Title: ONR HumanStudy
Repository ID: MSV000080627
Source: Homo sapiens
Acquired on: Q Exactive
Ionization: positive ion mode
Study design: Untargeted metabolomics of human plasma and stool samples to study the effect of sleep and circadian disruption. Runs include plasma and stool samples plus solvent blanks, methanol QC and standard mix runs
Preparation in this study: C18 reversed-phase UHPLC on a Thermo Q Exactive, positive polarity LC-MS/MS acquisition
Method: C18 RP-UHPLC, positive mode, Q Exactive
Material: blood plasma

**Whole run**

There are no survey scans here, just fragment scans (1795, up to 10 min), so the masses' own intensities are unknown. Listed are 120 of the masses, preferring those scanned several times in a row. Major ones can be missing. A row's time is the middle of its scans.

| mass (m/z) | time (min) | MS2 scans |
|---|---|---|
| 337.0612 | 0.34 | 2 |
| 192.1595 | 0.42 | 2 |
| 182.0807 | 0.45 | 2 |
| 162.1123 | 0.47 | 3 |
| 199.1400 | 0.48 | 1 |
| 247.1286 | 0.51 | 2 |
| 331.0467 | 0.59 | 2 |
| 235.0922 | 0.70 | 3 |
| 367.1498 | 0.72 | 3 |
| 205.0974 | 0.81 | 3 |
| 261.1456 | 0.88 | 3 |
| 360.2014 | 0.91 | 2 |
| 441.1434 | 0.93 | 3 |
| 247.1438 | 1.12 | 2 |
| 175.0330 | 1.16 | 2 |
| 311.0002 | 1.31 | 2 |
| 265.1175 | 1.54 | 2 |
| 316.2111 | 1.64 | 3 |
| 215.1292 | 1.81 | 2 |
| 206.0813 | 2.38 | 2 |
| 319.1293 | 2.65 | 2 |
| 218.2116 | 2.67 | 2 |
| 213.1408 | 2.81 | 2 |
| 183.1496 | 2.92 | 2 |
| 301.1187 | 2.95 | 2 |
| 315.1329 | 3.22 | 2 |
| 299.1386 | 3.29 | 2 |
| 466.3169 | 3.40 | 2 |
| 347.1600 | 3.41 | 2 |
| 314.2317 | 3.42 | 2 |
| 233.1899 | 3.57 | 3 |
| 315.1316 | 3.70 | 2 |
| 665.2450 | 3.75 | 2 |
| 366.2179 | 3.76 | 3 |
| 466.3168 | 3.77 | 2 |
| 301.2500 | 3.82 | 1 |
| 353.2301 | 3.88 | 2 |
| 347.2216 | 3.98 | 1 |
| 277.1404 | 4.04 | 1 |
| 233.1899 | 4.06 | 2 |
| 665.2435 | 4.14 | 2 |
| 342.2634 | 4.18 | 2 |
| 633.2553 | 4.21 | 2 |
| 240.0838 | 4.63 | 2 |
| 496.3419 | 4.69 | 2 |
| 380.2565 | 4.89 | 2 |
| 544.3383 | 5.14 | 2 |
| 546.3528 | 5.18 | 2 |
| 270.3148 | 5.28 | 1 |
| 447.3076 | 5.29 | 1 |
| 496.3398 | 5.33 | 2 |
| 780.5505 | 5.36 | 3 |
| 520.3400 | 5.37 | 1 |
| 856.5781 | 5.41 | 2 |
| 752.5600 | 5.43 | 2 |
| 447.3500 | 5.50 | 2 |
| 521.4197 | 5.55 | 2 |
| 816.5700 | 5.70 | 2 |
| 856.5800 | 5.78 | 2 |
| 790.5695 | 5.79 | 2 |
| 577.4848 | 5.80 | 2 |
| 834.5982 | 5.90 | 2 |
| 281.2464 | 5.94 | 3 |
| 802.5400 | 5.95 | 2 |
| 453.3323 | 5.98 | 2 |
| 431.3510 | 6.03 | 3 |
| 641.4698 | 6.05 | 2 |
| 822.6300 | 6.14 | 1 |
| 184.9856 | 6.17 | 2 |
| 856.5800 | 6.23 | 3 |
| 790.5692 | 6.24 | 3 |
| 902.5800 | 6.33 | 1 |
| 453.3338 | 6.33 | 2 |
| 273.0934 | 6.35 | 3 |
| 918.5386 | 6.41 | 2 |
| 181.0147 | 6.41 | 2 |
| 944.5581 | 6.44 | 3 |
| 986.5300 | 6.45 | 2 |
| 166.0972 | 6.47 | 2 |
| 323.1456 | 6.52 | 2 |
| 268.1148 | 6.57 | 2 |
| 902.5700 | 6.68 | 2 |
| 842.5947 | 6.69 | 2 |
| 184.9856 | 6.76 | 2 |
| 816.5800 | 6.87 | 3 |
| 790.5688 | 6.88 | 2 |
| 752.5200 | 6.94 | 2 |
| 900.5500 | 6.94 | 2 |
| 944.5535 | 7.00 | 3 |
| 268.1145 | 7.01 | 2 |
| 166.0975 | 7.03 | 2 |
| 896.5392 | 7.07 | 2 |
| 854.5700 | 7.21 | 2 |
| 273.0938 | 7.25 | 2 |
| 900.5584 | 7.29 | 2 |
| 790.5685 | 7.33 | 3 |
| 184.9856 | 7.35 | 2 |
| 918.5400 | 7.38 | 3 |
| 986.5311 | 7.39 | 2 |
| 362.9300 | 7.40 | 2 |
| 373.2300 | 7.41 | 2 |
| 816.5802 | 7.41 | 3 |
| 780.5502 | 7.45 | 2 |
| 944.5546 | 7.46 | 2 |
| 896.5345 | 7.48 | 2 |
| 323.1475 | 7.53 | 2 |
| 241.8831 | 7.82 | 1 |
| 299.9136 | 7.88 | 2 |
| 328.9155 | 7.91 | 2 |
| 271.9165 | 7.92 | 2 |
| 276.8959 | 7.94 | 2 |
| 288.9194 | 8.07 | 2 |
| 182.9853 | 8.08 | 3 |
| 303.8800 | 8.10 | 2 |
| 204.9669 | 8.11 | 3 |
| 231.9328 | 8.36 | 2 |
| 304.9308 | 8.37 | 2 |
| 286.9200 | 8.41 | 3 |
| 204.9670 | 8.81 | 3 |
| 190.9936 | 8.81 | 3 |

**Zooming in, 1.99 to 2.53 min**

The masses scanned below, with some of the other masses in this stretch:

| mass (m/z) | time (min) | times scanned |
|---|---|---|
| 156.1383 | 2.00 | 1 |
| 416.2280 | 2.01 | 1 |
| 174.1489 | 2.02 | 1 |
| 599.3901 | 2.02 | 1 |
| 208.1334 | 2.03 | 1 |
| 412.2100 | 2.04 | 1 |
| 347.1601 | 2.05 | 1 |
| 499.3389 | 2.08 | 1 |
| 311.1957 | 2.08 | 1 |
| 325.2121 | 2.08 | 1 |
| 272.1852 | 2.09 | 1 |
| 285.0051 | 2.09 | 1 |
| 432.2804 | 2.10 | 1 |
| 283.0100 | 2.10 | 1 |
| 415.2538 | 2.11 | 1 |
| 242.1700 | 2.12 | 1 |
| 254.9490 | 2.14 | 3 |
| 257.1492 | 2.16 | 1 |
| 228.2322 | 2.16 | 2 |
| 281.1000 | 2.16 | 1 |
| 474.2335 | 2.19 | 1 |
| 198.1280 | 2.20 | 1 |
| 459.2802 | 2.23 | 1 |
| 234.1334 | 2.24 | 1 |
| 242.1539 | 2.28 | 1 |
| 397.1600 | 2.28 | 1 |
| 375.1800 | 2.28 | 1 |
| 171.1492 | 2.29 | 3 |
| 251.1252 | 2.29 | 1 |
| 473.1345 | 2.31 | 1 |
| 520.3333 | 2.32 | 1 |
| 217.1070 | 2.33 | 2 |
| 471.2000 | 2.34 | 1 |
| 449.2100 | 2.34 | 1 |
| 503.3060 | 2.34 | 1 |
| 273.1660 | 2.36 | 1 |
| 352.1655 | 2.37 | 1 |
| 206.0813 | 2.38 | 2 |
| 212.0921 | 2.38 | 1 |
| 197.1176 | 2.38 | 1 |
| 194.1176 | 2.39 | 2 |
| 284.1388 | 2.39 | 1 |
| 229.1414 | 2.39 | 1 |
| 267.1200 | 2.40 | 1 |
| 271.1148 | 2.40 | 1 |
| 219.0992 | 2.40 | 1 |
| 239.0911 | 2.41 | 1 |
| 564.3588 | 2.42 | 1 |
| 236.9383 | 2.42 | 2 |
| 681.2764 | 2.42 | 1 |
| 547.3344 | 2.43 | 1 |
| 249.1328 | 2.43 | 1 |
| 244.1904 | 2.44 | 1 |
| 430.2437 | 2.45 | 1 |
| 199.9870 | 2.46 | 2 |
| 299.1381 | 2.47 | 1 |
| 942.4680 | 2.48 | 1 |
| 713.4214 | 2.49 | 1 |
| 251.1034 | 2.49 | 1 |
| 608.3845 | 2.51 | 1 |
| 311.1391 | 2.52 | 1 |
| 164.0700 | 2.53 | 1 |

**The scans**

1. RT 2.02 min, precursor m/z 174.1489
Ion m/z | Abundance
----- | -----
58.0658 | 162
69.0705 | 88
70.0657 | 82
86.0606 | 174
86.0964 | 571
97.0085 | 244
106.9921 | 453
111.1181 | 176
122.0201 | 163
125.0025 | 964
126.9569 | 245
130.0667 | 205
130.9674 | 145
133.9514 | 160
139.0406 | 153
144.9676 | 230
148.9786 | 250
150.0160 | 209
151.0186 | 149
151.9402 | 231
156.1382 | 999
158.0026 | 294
Composition C9H20NO2+; not identified further. Some main peaks are unassigned, so the spectrum may be mixed.

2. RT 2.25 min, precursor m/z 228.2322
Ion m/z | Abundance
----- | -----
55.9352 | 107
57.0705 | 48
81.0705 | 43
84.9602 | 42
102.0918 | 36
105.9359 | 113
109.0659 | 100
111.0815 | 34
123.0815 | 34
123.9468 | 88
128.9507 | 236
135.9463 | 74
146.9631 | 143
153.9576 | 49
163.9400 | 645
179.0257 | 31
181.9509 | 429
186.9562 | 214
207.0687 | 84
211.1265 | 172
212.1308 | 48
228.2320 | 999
Ion formula probably C14H30NO+. This scan alone may not settle the call. Some main peaks are unassigned, so the spectrum may be mixed.

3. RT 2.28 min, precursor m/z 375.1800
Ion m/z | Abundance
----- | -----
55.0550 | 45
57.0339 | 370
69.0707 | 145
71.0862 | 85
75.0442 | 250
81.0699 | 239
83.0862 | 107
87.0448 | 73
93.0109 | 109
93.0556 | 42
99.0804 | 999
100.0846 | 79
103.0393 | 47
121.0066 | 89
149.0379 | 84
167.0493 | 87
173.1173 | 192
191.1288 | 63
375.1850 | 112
Tentative formulas, best first: C21H27O6+ 0.75. Under C21H27O6+: fragments: 191.1288 C9H19O4+, 173.1173 C9H17O3+, 167.0493 C12H7O+, 103.0393 C4H7O3+, 99.0804 C6H11O+, 93.0556 C3H9O3+, 87.0448 C4H7O2+, 83.0862 C6H11+, 81.0699 C6H9+, 75.0442 C3H7O2+, 71.0862 C5H11+, 69.0707 C5H9+, 57.0339 C3H5O+, 55.0550 C4H7+. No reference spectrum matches.

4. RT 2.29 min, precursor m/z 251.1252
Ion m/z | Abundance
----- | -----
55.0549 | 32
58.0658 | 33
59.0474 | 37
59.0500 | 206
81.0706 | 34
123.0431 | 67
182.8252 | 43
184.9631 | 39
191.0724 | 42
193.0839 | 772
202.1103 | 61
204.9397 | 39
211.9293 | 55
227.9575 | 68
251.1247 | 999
Ion formula probably C12H20NaO4+. Confidence 0.86.
Assigned peaks:
- 55.0549: C4H7+
- 59.0500: C3H7O+
- 81.0706: C6H9+
- 123.0431: C7H7O2+
- 193.0839: C9H14NaO3+ (C3H6O lost)
- 251.1247: precursor

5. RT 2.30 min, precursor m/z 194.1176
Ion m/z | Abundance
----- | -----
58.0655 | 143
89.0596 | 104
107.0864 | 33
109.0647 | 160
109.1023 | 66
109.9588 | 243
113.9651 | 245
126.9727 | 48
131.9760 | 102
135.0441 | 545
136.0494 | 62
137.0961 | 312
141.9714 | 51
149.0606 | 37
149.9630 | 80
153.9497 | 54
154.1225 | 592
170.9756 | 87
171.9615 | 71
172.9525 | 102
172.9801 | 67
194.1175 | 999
Likely formula C11H15NO2 ([M+H]+, ion C11H16NO2+). This scan alone may not settle the call. Confidence 0.87.
Assigned peaks:
- 58.0655: C3H8N+
- 107.0864: C8H11+ (C3H5NO2 lost)
- 109.0647: C7H9O+ (C4H7NO lost)
- 135.0441: C8H7O2+ (C3H9N lost)
- 137.0961: C9H13O+ (C2H3NO lost)
- 149.0606: C9H9O2+ (C2H7N lost)
- 194.1175: precursor

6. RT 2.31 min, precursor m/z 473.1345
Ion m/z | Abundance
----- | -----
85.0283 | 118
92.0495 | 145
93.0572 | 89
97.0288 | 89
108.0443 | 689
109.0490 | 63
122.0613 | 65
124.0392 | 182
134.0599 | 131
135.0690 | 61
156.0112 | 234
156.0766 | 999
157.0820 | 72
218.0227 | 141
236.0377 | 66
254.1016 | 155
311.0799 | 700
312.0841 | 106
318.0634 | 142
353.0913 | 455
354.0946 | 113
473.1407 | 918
Precursor loses C6H10O5 to 311.0799. Fragments with one fitting formula: 97.0288 C5H5O2+, 92.0495 C6H6N+, 85.0283 C4H5O2+. No confident formula. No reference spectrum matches.

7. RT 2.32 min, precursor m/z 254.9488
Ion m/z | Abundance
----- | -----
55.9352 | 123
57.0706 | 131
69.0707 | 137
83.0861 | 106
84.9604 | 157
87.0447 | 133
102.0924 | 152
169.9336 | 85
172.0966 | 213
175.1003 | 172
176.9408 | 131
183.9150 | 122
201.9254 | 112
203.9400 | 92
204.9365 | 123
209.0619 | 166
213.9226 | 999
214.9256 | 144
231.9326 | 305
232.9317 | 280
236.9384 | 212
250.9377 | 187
Reads as inorganic or metal-containing ion. Confidence 0.80.

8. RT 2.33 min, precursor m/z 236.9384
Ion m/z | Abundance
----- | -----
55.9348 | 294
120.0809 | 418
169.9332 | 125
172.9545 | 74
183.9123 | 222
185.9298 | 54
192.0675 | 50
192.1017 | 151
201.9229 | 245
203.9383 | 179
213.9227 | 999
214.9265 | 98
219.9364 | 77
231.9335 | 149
Reads as inorganic or metal-containing ion. Confidence 0.80.

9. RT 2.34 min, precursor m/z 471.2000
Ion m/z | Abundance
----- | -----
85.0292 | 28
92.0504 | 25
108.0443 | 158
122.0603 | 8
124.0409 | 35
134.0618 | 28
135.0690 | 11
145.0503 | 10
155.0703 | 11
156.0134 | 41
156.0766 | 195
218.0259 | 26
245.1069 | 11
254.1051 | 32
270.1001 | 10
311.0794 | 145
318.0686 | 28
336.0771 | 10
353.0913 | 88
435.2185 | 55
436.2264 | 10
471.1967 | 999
Fragments with one fitting formula: 92.0504 C6H6N+, 85.0292 C4H5O2+. No confident formula. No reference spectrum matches.

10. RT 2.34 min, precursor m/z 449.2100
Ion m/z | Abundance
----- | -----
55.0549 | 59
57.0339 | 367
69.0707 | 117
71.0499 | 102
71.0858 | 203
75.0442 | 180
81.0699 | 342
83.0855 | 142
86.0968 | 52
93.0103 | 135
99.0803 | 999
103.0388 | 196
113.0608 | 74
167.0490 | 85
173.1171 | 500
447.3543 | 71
Fragments with one fitting formula: 103.0388 C4H7O3+, 86.0968 C5H12N+, 83.0855 C6H11+, 81.0699 C6H9+, 75.0442 C3H7O2+, 71.0858 C5H11+, 71.0499 C4H7O+, 69.0707 C5H9+, 57.0339 C3H5O+, 55.0549 C4H7+. Tentative formulas, best first: C23H33N2O5S+ 0.24. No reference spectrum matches.

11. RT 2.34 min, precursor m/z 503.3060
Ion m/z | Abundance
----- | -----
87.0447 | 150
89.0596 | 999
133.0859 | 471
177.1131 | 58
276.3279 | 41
Likely undecaethylene glycol, OCCOCCOCCOCCOCCOCCOCCOCCOCCOCCOCCO (C22H46O12, [M+H]+). Confidence 0.86. Class: Organooxygen compounds.
Assigned peaks:
- 87.0447: C4H7O2+
- 89.0596: C4H9O2+
- 133.0859: C6H13O3+
- 177.1131: C8H17O4+
Structure candidates for C22H46O12 [M+H]+, most likely first:
- undecaethylene glycol, OCCOCCOCCOCCOCCOCCOCCOCCOCCOCCOCCO: 86%
- something else: 14%

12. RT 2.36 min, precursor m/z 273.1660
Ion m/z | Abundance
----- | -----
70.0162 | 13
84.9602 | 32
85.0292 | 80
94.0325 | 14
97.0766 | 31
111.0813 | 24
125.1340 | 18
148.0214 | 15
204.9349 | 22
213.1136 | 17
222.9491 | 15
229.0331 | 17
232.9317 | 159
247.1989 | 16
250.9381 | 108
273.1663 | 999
Reads as inorganic or metal-containing ion. This scan alone may not settle the call. Confidence 0.77.

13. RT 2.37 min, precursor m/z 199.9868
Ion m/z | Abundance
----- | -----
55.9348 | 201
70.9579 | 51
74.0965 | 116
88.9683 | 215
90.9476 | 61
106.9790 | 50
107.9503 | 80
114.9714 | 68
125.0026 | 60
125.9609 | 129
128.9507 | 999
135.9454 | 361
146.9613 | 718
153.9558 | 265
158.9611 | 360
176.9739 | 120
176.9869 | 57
Reads as inorganic or metal-containing ion. Confidence 0.80.

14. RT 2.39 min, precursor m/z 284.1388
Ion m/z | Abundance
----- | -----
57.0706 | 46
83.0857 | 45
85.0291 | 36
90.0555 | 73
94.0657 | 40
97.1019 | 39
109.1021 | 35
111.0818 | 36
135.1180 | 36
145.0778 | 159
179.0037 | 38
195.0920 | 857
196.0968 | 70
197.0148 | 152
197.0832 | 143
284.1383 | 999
Ion formula probably C16H18N3O2+. The call may need more than this one scan. Confidence 0.65.
Assigned peaks:
- 57.0706: C4H9+
- 83.0857: C6H11+
- 85.0291: C4H5O2+
- 90.0555: C3H8NO2+
- 94.0657: C6H8N+
- 97.1019: C7H13+
- 109.1021: C8H13+
- 195.0920: C13H11N2+ (C3H7NO2 lost)
- 197.0832: C13H11NO+•
- 284.1383: precursor
Structure candidates for C16H17N3O2 [M+H]+, most likely first:
- cyclo(L-Trp-L-Pro), O=C1NC(Cc2c[nH]c3ccccc23)C(=O)N2CCCC12: 47%
- something else: 53%

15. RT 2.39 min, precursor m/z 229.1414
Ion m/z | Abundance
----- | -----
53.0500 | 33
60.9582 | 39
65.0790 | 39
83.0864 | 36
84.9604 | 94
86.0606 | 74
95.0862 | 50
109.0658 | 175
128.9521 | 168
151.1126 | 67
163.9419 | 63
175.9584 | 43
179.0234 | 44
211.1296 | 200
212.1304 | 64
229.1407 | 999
No confident formula. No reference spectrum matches.

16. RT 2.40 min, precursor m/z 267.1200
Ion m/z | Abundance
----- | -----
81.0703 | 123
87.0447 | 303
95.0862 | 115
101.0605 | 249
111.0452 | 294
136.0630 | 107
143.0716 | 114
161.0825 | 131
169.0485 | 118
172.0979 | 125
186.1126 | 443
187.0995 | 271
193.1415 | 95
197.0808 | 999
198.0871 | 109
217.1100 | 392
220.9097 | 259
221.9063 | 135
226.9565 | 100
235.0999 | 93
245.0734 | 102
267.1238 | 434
Composition C12H20NaO5+; not identified further. This ion alone may not settle the call.

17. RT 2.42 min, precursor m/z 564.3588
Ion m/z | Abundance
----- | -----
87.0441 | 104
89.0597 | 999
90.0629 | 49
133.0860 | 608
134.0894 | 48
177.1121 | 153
[M+NH4]+, C24H50O13, OCCOCCOCCOCCOCCOCCOCCOCCOCCOCCOCCOCCO, dodecaethylene glycol [level 2]. Belongs to Organic oxygen compounds / Organooxygen compounds.
Assigned peaks:
- 87.0441: C4H7O2+
- 89.0597: C4H9O2+
- 133.0860: C6H13O3+
- 177.1121: C8H17O4+

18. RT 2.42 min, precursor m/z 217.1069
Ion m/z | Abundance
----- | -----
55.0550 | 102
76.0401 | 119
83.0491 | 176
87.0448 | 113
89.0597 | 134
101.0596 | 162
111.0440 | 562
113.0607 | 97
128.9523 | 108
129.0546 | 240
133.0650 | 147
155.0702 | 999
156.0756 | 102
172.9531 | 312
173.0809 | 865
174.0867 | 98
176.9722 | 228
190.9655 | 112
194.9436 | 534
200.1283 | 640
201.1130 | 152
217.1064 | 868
Ion formula probably C10H17O5+. Confidence 0.66.
Assigned peaks:
- 55.0550: C4H7+
- 83.0491: C5H7O+
- 87.0448: C4H7O2+
- 89.0597: C4H9O2+
- 101.0596: C5H9O2+
- 111.0440: C6H7O2+
- 129.0546: C6H9O3+ (C4H8O2 lost)
- 133.0650: C9H9O+
- 155.0702: C8H11O3+ (C2H6O2 lost)
- 173.0809: C8H13O4+ (C2H4O lost)
- 217.1064: precursor
Structure candidates, most likely first:
- Lactone G (AA-DEG), O=C1CCCCC(=O)OCCOCCO1 as [M+H]+: 7%
- bis(2-hydroxyethyl) hexanedioate, O=C(CCCCC(=O)OCCO)OCCO as [M+H-H2O]+: 4%
- something else: 89%

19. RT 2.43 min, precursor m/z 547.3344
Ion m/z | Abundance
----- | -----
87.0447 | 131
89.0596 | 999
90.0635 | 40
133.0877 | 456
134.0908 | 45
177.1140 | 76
Appears at about the same time as scan 17, and together they fit one molecule, C24H50O13, as [M+NH4]+ there and [M+H]+ here. The ion is then C24H51O13+.
Assigned peaks:
- 87.0447: C4H7O2+
- 89.0596: C4H9O2+

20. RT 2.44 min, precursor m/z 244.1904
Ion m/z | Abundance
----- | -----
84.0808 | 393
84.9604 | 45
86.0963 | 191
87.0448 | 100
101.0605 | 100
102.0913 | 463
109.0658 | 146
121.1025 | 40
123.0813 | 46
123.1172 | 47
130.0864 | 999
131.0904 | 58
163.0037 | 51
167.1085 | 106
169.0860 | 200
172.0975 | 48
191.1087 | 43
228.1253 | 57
Likely formula C13H25NO3 ([M+H]+, ion C13H26NO3+). Confidence 0.77. Class: Carboxylic acids and derivatives.
Assigned peaks:
- 84.0808: C5H10N+
- 86.0963: C5H12N+
- 87.0448: C4H7O2+
- 101.0605: C5H9O2+
- 102.0913: C5H12NO+
- 123.0813: C8H11O+
- 123.1172: C9H15+
- 130.0864: C6H12NO2+
- 172.0975: C8H14NO3+ (C5H12 lost)

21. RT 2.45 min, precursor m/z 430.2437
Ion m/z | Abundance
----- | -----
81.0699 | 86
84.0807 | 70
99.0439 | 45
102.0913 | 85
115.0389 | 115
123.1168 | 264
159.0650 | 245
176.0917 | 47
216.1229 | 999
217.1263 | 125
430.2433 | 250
Likely COC(=O)CCC(=O)OCCN1C(C)(C)CC(OC(=O)CCC(=O)OC)CC1(C)C (C21H35NO8, [M+H]+). Confidence 0.78. Class: Carboxylic acids and derivatives.
Assigned peaks:
- 81.0699: C6H9+
- 84.0807: C5H10N+ tetrahydropyridinium (piperidine type)
- 99.0439: C5H7O2+
- 102.0913: C5H12NO+
- 115.0389: C5H7O3+
- 123.1168: C9H15+
- 159.0650: C7H11O4+
- 176.0917: C7H14NO4+
- 216.1229: C10H18NO4+
- 430.2433: precursor
Structure candidates for C21H35NO8 [M+H]+, most likely first:
- COC(=O)CCC(=O)OCCN1C(C)(C)CC(OC(=O)CCC(=O)OC)CC1(C)C: 78%
- something else: 22%

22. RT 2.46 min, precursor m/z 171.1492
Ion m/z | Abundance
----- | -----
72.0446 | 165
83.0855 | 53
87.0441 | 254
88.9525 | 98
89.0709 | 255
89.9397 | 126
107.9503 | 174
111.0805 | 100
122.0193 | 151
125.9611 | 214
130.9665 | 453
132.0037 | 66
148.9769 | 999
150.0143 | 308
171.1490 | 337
Ion formula probably C9H19N2O+. This scan alone may not settle the call. Some main peaks are unassigned, so the spectrum may be mixed.

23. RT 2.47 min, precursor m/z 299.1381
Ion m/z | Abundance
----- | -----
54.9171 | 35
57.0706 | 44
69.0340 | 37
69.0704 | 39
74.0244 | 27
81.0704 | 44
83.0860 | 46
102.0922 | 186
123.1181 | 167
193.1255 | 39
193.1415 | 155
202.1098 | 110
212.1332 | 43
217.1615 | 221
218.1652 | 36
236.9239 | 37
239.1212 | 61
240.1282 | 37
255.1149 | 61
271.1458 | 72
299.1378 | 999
Ion formula probably C17H19N2O3+. This scan alone may not settle the call.

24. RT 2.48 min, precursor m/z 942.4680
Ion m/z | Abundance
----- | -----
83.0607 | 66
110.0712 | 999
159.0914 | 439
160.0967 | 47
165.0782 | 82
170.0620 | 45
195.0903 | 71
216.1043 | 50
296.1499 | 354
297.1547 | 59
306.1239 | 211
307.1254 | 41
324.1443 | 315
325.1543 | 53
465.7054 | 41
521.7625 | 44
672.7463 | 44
[M+H]+ of C43H63N11O13; a weak lead is CC(C)CC(NC(=O)C(CC(C)C)NC(=O)C(CO)NC(=O)C(C)NC(=O)C(CO)NC(=O)C(CCC(=O)O)NC(=O)C(Cc1c[nH]c2ccccc12)NC(=O)C(N)Cc1cnc[nH]1)C(=O)O or something close to it. Confidence 0.66.
Assigned peaks:
- 83.0607: C4H7N2+
- 110.0712: C5H8N3+
- 159.0914: C10H11N2+
- 325.1543: C19H21N2O3+

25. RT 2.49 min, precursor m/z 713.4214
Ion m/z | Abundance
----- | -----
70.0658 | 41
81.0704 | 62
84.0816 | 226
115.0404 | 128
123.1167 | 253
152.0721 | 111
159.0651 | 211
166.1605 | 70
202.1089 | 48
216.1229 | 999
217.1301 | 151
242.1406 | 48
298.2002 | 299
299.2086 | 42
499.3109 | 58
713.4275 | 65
Ion formula probably C36H61N2O12+. Confidence 0.67.
Assigned peaks:
- 70.0658: C4H8N+
- 81.0704: C6H9+
- 84.0816: C5H10N+
- 123.1167: C9H15+
- 159.0651: C7H11O4+
- 216.1229: C10H18NO4+
- 298.2002: C16H28NO4+
- 499.3109: C23H47O11+
- 713.4275: precursor

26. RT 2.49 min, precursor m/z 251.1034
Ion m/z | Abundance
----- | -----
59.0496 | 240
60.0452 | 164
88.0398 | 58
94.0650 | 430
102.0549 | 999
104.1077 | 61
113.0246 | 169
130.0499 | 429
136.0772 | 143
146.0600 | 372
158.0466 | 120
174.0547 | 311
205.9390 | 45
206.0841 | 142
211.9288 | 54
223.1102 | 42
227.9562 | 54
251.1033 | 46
[M+H]+ of C12H14N2O4; a weak lead is methyl 4-(2-aminophenyl)-2-formamido-4-oxobutanoate, COC(=O)C(CC(=O)c1ccccc1N)NC=O or something close to it. Confidence 0.51. Class: Carboxylic acids and derivatives.
Assigned peaks:
- 59.0496: C3H7O+
- 60.0452: C2H6NO+
- 88.0398: C3H6NO2+
- 94.0650: C6H8N+
- 102.0549: C4H8NO2+
- 130.0499: C5H8NO3+
- 146.0600: C9H8NO+
- 158.0466: C9H6N2O+•
- 174.0547: C10H8NO2+ (C2H7NO2 lost)
- 251.1033: precursor
Structure candidates for C12H14N2O4 [M+H]+, most likely first:
- methyl 4-(2-aminophenyl)-2-formamido-4-oxobutanoate, COC(=O)C(CC(=O)c1ccccc1N)NC=O: 34%
- something else: 66%

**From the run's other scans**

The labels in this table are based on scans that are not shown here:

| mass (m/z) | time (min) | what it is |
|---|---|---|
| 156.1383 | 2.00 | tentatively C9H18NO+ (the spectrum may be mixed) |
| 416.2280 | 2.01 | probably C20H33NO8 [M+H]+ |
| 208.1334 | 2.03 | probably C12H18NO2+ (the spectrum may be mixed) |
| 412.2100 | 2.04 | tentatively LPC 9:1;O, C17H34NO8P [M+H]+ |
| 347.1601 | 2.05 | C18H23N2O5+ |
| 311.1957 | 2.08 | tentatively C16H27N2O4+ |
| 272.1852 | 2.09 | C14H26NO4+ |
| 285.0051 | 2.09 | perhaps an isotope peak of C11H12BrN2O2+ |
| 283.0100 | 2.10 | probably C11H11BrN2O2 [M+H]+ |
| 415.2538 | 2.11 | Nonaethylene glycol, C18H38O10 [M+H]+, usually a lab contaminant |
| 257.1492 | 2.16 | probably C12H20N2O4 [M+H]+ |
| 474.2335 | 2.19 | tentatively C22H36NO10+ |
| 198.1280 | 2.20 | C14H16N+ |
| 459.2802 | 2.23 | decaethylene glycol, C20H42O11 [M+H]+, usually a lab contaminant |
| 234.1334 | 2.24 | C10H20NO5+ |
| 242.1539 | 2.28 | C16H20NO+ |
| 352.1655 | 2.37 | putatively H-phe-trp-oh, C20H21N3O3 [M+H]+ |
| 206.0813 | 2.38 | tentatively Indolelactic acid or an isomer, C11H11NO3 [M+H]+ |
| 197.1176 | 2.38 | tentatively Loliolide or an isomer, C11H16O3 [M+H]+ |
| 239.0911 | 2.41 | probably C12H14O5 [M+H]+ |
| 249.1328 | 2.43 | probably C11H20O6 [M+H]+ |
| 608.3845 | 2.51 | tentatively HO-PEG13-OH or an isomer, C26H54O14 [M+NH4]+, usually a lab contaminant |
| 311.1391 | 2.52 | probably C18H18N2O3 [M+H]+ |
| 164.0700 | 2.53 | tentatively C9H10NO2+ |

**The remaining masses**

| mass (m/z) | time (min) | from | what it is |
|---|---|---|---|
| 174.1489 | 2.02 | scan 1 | probably C9H20NO2+ (the spectrum may be mixed) |
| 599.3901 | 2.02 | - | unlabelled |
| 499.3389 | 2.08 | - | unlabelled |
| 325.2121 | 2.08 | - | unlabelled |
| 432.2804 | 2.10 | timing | probably [M+NH4]+ of the molecule that gives 415.2538 (Nonaethylene glycol), usually a lab contaminant |
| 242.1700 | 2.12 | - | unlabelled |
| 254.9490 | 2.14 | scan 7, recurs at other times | probably an inorganic or metal-containing ion (perhaps background, or a peak's tail) |
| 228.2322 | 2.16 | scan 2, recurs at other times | tentatively C14H30NO+ (the spectrum may be mixed) (perhaps background, or a peak's tail) |
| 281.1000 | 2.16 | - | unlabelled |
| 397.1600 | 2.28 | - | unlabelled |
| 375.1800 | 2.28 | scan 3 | unlabelled |
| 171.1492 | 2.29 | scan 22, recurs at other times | tentatively C9H19N2O+ (the spectrum may be mixed) (perhaps background, or a peak's tail) |
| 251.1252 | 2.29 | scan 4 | tentatively C12H20NaO4+ |
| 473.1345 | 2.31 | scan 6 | unlabelled |
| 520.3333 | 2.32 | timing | probably [M+NH4]+ of the molecule that gives 503.3060 (likely undecaethylene glycol), usually a lab contaminant |
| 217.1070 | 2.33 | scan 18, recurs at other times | tentatively C10H17O5+ (perhaps background, or a peak's tail) |
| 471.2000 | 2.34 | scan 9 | unlabelled |
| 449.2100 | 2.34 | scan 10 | unlabelled |
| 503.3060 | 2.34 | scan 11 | likely undecaethylene glycol, C22H46O12 [M+H]+, usually a lab contaminant |
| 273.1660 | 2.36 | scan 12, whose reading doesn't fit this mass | unlabelled |
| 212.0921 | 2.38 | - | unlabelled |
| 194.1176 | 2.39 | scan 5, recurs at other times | probably C11H15NO2 [M+H]+ (perhaps background, or a peak's tail) |
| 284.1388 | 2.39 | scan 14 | tentatively C16H18N3O2+ |
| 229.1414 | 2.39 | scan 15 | unlabelled |
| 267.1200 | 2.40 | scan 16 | probably C12H20NaO5+ |
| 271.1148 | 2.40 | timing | probably [M+Na]+ of the molecule that gives 249.1328 (C11H20O6) |
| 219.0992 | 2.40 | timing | probably [M+Na]+ of the molecule that gives 197.1176 (tentatively Loliolide or an isomer) |
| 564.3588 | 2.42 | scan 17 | putatively dodecaethylene glycol, C24H50O13 [M+NH4]+, usually a lab contaminant |
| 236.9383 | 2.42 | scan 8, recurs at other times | probably an inorganic or metal-containing ion (perhaps background, or a peak's tail) |
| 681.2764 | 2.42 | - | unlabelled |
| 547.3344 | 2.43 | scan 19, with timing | probably [M+H]+ of the molecule that gives 564.3588 (putatively dodecaethylene glycol), usually a lab contaminant |
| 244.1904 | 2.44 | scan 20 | probably C13H25NO3 [M+H]+ |
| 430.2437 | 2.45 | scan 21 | likely COC(=O)CCC(=O)OCCN1C(C)(C)CC(OC(=O)CCC(=O)OC)CC1(C)C, C21H35NO8 [M+H]+, usually a lab contaminant |
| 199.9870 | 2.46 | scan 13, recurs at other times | probably an inorganic or metal-containing ion (perhaps background, or a peak's tail) |
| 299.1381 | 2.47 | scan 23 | tentatively C17H19N2O3+ |
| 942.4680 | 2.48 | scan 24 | tentatively CC(C)CC(NC(=O)C(CC(C)C)NC(=O)C(CO)NC(=O)C(C)NC(=O)C(CO)NC(=O)C(CCC(=O)O)NC(=O)C(Cc1c[nH]c2ccccc12)NC(=O)C(N)Cc1cnc[nH]1)C(=O)O or an isomer, C43H63N11O13 [M+H]+ |
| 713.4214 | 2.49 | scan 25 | tentatively C36H61N2O12+ |
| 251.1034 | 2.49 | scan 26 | tentatively methyl 4-(2-aminophenyl)-2-formamido-4-oxobutanoate or an isomer, C12H14N2O4 [M+H]+ |

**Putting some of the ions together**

- At 2.11 min, 2 masses probably come from one molecule, Nonaethylene glycol (C18H38O10), usually a lab contaminant: 415.2538 [M+H]+ and 432.2804 [M+NH4]+.
- At 2.34 min, 2 masses probably come from one molecule, likely undecaethylene glycol (C22H46O12), usually a lab contaminant: 503.3060 [M+H]+ and 520.3333 [M+NH4]+.
- At 2.38 min, 2 masses probably come from one molecule, tentatively Loliolide or an isomer (C11H16O3): 197.1176 [M+H]+ and 219.0992 [M+Na]+.
- At 2.42 min, 2 masses probably come from one molecule, putatively dodecaethylene glycol (C24H50O13), usually a lab contaminant: 564.3588 [M+NH4]+ and 547.3344 [M+H]+.
- At 2.43 min, 2 masses probably come from one molecule, C11H20O6: 249.1328 [M+H]+ and 271.1148 [M+Na]+.